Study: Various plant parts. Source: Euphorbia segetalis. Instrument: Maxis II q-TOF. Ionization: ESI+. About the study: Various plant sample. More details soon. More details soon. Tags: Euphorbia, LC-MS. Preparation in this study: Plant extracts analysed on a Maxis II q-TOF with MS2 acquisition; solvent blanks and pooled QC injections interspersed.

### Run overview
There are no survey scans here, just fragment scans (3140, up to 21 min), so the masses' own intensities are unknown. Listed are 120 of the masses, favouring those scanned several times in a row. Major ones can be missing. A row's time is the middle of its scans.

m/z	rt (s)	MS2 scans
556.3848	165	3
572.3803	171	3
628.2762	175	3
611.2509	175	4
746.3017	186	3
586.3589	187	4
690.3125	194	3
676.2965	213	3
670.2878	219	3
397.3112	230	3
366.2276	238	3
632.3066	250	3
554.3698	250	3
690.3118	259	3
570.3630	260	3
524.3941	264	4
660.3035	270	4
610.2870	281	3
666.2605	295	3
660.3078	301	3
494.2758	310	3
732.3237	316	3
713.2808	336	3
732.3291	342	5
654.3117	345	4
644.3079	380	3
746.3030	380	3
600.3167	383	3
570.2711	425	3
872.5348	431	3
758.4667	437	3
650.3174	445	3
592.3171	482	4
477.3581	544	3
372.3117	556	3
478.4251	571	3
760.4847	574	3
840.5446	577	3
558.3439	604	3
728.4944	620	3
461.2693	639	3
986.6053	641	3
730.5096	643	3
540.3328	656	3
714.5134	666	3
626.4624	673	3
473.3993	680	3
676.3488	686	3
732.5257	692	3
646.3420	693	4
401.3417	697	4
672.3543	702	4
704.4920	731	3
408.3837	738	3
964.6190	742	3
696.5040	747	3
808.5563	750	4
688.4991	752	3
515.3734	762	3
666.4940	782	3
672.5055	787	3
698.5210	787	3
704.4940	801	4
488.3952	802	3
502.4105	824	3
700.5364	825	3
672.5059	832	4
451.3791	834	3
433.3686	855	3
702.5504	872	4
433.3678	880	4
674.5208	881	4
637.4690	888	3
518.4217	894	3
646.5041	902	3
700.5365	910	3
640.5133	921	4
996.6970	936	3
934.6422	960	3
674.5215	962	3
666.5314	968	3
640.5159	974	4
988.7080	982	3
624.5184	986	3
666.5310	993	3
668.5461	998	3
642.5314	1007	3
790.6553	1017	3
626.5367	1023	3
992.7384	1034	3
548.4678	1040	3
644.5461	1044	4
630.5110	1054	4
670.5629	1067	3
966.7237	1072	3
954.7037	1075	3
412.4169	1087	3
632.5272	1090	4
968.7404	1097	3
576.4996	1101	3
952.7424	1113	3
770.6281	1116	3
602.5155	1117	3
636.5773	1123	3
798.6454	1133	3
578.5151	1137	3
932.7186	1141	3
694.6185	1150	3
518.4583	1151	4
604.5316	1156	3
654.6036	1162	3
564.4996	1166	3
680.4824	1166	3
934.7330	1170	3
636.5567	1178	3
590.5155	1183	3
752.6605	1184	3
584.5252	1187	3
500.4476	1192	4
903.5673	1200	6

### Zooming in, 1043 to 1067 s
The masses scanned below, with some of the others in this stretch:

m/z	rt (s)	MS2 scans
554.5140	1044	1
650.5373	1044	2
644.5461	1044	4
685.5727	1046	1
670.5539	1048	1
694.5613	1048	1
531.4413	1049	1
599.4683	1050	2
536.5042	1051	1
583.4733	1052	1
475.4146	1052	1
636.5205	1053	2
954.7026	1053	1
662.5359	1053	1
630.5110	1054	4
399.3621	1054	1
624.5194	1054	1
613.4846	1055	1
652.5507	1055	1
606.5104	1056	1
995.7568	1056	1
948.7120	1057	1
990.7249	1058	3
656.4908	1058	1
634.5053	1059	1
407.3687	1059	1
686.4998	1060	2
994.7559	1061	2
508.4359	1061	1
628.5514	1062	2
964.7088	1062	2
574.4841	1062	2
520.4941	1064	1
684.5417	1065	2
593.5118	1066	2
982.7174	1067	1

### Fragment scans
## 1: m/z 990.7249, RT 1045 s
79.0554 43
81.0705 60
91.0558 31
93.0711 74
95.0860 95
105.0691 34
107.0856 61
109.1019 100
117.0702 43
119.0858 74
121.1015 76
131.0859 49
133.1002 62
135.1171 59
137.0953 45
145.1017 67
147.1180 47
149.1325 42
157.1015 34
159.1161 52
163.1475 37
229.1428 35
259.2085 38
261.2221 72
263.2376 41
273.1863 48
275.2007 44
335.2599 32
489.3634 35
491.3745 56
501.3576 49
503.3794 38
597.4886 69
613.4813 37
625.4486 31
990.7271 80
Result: Best ion formula, uncertain: C57H100NO12+.
Peak assignments: 990.7271: precursor; 625.4486: C32H65O11+; 613.4813: C39H65O5+; 597.4886: C39H65O4+; 501.3576: C31H49O5+; 491.3745: C33H49NO2+•; 335.2599: C24H33N+•; 275.2007: C18H27O2+; 229.1428: C12H21O4+; 163.1475: C12H19+; 159.1161: C12H15+; 157.1015: C12H13+; 149.1325: C11H17+; 145.1017: C11H13+; 137.0953: C9H13O+; 135.1171: C10H15+; 131.0859: C10H11+; 119.0858: C9H11+; 117.0702: C9H9+; 107.0856: C8H11+; 105.0691: C8H9+; 95.0860: C7H11+; 81.0705: C6H9+

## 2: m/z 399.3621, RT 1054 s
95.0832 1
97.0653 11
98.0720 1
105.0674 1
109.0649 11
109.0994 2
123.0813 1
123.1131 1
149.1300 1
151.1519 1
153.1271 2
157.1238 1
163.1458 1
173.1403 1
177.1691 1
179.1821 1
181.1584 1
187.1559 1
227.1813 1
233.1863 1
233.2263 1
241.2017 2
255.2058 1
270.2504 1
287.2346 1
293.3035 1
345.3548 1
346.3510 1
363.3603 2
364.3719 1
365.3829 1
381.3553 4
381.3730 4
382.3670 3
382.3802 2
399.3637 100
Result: By mass alone: 153.1271 C10H17O+, 109.0649 C7H9O+, 97.0653 C6H9O+.

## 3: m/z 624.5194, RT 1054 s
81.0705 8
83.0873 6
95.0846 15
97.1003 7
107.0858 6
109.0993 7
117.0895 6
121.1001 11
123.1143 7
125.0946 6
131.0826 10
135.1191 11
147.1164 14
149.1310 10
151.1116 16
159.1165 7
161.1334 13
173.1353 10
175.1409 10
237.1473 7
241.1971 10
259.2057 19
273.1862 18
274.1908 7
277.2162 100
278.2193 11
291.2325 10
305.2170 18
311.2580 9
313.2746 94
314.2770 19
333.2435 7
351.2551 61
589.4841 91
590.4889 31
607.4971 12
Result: Composition C37H70NO6+; not identified further. Class: Glycerolipids. This scan alone may not settle the call.
Peak assignments: 589.4841: C37H65O5+; 313.2746: C22H35N+•; 311.2580: C19H35O3+; 291.2325: C19H31O2+; 277.2162: C18H29O2+; 259.2057: C18H27O+; 237.1473: C14H21O3+; 159.1165: C12H15+; 151.1116: C10H15O+; 147.1164: C11H15+; 107.0858: C8H11+; 97.1003: C7H13+; 95.0846: C7H11+; 81.0705: C6H9+

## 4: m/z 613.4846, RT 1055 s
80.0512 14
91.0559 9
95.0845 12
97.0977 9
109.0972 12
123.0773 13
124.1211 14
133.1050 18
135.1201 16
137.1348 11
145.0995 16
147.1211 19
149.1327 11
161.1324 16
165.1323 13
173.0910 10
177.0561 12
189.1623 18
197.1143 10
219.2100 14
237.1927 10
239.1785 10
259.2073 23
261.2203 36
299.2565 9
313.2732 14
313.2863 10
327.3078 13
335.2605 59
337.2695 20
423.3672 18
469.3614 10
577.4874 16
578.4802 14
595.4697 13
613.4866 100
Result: By mass alone: 173.0910 C7H13N2O3+, 161.1324 C12H17+, 149.1327 C11H17+.

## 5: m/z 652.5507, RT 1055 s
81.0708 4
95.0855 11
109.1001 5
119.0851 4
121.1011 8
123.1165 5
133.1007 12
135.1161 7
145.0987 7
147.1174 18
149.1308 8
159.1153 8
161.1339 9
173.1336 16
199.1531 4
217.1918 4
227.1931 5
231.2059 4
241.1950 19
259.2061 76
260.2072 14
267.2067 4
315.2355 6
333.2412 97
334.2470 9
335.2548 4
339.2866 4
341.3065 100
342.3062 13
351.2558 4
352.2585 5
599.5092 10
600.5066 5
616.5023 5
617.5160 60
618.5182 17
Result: Composition C39H74NO6+; not identified further. Class: Glycerolipids.
Peak assignments: 341.3065: C24H39N+•; 333.2412: C21H33O3+; 259.2061: C18H27O+; 241.1950: C18H25+; 147.1174: C11H15+; 135.1161: C10H15+; 123.1165: C9H15+; 119.0851: C9H11+; 109.1001: C8H13+; 95.0855: C7H11+

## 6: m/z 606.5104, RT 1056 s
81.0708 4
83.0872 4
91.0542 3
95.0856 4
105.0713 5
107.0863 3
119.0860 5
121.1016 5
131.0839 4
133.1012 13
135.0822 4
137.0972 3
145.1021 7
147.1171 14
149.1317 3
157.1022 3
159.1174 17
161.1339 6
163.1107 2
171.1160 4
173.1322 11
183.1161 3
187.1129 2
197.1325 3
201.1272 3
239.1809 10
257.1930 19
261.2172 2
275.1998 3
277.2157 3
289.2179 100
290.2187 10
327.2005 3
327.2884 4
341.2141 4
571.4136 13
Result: Likely formula C37H64O5 ([M+NH4]+, ion C37H68NO5+).

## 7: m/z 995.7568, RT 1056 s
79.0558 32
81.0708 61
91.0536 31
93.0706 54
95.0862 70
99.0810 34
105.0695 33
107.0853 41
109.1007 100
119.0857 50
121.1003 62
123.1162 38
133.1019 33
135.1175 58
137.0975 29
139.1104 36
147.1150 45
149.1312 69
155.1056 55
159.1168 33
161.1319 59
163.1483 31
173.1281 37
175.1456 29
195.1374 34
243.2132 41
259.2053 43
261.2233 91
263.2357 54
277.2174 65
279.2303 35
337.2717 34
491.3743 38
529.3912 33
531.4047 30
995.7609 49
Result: By mass alone: 173.1281 C8H17N2O2+, 163.1483 C12H19+, 161.1319 C12H17+, 159.1168 C12H15+, 123.1162 C9H15+, 119.0857 C9H11+, 109.1007 C8H13+, 107.0853 C8H11+, 105.0695 C8H9+, 91.0536 C7H7+. Commonly read as 91.0536 (benzyl or tropylium), though other structures fit.

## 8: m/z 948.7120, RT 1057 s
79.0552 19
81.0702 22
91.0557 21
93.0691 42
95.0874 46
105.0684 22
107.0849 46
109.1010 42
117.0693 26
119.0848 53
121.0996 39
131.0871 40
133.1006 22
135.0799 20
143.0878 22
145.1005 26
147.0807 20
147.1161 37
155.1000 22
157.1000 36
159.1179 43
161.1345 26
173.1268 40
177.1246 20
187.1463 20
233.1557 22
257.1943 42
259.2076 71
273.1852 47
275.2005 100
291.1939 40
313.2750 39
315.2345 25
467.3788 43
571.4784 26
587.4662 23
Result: By mass alone: 147.1161 C11H15+, 145.1005 C11H13+, 119.0848 C9H11+, 117.0693 C9H9+, 109.1010 C8H13+, 107.0849 C8H11+, 93.0691 C7H9+, 81.0702 C6H9+.

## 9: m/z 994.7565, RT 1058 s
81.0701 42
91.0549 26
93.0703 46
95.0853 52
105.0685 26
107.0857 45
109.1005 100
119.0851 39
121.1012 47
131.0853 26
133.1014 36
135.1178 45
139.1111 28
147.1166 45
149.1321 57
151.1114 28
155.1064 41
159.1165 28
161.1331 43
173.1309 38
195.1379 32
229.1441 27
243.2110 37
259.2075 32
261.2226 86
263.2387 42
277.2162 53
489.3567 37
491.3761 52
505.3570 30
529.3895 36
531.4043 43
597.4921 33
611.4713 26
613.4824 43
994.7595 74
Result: By mass alone: 159.1165 C12H15+, 155.1064 C9H15O2+, 151.1114 C10H15O+, 149.1321 C11H17+, 147.1166 C11H15+, 131.0853 C10H11+, 119.0851 C9H11+, 109.1005 C8H13+, 107.0857 C8H11+, 95.0853 C7H11+, 93.0703 C7H9+, 81.0701 C6H9+.

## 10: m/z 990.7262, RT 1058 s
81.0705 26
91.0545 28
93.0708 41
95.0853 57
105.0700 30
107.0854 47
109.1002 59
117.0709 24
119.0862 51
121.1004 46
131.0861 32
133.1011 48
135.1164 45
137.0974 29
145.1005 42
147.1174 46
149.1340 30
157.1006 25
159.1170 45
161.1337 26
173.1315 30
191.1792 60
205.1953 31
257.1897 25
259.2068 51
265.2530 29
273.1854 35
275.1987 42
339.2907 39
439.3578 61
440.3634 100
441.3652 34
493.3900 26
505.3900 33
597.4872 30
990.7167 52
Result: Best ion formula, uncertain: C57H100NO12+.
Peak assignments: 990.7167: precursor; 597.4872: C39H65O4+; 505.3900: C34H51NO2+•; 493.3900: C33H51NO2+•; 440.3634: C30H48O2+•; 439.3578: C30H47O2+; 339.2907: C24H37N+•; 275.1987: C18H27O2+; 273.1854: C18H25O2+; 265.2530: C18H33O+; 257.1897: C18H25O+; 205.1953: C15H25+; 191.1792: C14H23+; 173.1315: C13H17+; 159.1170: C12H15+; 157.1006: C12H13+; 147.1174: C11H15+; 145.1005: C11H13+; 135.1164: C10H15+; 131.0861: C10H11+; 119.0862: C9H11+; 109.1002: C8H13+; 107.0854: C8H11+; 105.0700: C8H9+; 95.0853: C7H11+; 91.0545: C7H7+; 81.0705: C6H9+

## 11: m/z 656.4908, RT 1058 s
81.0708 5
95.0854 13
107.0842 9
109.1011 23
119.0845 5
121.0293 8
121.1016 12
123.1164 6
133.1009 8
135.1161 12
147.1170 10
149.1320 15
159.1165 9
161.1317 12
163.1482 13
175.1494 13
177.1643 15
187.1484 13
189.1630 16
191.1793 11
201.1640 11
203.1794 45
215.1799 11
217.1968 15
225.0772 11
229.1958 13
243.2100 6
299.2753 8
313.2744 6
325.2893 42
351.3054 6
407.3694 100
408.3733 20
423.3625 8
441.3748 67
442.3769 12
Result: Best ion formula, uncertain: C40H66NO6+.
Peak assignments: 423.3625: C30H47O+; 351.3054: C26H39+; 325.2893: C24H37+; 313.2744: C19H37O3+; 243.2100: C18H27+; 225.0772: C14H11NO2+•; 215.1799: C16H23+; 203.1794: C15H23+; 201.1640: C15H21+; 191.1793: C14H23+; 189.1630: C14H21+; 187.1484: C14H19+; 177.1643: C13H21+; 163.1482: C12H19+; 161.1317: C12H17+; 159.1165: C12H15+; 149.1320: C11H17+; 147.1170: C11H15+; 135.1161: C10H15+; 123.1164: C9H15+; 119.0845: C9H11+; 109.1011: C8H13+; 95.0854: C7H11+

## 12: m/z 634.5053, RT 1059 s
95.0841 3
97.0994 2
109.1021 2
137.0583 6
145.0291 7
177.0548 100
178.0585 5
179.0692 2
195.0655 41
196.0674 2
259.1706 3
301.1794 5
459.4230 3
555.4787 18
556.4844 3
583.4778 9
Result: Likely formula C38H64O6 ([M+NH4]+, ion C38H68NO6+). Class: Cinnamic acids and derivatives.
Possible structures for C38H64O6 [M+NH4]+ (probability): COc1cc(C=CC(=O)OCCCCCCCCCCCCCCCCCCCCCCCCCCCC(=O)O)ccc1O (in silico), p=11%; other, p=89%
Peak assignments: 301.1794: C19H25O3+; 195.0655: C10H11O4+; 177.0548: C10H9O3+; 145.0291: C9H5O2+

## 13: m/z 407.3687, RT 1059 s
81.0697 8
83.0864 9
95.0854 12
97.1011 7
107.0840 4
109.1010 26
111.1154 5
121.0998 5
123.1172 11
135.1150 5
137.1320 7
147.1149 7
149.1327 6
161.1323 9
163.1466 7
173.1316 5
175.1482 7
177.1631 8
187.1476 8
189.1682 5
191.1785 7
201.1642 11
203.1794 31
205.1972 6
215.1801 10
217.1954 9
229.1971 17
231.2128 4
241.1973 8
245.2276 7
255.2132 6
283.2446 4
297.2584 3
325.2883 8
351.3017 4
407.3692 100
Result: By mass alone: 173.1316 C13H17+, 161.1323 C12H17+, 149.1327 C11H17+, 137.1320 C10H17+, 123.1172 C9H15+, 109.1010 C8H13+, 97.1011 C7H13+, 95.0854 C7H11+, 81.0697 C6H9+.

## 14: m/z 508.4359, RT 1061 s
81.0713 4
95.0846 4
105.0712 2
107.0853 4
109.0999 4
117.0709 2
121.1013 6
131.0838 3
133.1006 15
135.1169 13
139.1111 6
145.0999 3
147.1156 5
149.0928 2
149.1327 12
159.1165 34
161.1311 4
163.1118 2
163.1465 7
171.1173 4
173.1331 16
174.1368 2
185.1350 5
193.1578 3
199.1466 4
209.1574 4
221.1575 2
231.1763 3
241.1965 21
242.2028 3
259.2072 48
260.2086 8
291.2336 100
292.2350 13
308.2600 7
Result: By mass alone: 159.1165 C12H15+, 149.1327 C11H17+, 135.1169 C10H15+.

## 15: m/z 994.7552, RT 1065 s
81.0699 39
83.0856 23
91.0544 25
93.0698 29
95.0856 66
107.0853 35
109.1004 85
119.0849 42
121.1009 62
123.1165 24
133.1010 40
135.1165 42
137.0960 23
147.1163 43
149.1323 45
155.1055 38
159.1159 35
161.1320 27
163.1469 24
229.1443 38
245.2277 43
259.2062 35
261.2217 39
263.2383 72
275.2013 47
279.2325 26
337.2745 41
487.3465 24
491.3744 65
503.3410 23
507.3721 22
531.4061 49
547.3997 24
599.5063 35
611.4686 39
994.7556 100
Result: By mass alone: 161.1320 C12H17+, 159.1159 C12H15+, 149.1323 C11H17+, 147.1163 C11H15+, 137.0960 C9H13O+, 135.1165 C10H15+, 123.1165 C9H15+, 119.0849 C9H11+, 109.1004 C8H13+, 107.0853 C8H11+, 95.0856 C7H11+, 93.0698 C7H9+, 91.0544 C7H7+, 83.0856 C6H11+, 81.0699 C6H9+. Commonly read as 91.0544 (benzyl or tropylium), though other structures fit.

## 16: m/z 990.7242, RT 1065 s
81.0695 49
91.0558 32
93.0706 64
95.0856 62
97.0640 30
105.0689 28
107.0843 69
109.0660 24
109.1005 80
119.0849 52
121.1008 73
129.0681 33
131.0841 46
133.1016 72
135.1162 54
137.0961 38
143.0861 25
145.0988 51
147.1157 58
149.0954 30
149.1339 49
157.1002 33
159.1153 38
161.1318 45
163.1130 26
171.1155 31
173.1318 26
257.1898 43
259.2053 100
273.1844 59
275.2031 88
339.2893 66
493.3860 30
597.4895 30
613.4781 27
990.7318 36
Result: Best ion formula, uncertain: C57H100NO12+.
Peak assignments: 990.7318: precursor; 493.3860: C30H53O5+; 339.2893: C21H39O3+; 273.1844: C18H25O2+; 259.2053: C18H27O+; 257.1898: C18H25O+; 173.1318: C13H17+; 171.1155: C13H15+; 161.1318: C12H17+; 157.1002: C12H13+; 149.0954: C10H13O+; 147.1157: C11H15+; 143.0861: C11H11+; 137.0961: C9H13O+; 135.1162: C10H15+; 119.0849: C9H11+; 109.1005: C8H13+; 107.0843: C8H11+; 105.0689: C8H9+; 97.0640: C6H9O+; 95.0856: C7H11+; 93.0706: C7H9+; 81.0695: C6H9+

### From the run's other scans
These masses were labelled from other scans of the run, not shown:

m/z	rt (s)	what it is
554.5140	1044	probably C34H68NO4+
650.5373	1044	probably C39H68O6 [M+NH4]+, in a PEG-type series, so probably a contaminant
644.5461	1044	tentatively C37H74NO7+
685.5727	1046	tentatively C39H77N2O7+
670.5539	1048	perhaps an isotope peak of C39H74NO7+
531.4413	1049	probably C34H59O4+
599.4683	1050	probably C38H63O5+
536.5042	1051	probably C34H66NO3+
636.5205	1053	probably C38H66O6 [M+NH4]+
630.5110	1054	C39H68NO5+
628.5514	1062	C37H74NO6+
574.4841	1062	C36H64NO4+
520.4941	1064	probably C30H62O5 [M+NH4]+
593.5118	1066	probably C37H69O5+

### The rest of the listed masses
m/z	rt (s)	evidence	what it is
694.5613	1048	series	likely a PEG-type polymer or detergent, in a series 44.026 Da apart in neutral mass
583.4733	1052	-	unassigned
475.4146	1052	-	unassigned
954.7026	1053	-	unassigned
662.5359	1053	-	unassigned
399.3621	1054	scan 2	unassigned
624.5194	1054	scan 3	probably C37H70NO6+
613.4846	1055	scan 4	unassigned
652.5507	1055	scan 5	C39H74NO6+
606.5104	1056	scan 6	probably C37H64O5 [M+NH4]+, in a PEG-type series, so probably a contaminant
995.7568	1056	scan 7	unassigned
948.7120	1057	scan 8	unassigned
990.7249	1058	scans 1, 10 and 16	tentatively C57H100NO12+
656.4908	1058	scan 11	tentatively C40H66NO6+
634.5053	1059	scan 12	probably C38H64O6 [M+NH4]+
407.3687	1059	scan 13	unassigned
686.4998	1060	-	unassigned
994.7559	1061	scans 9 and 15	unassigned
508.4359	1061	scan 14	unassigned
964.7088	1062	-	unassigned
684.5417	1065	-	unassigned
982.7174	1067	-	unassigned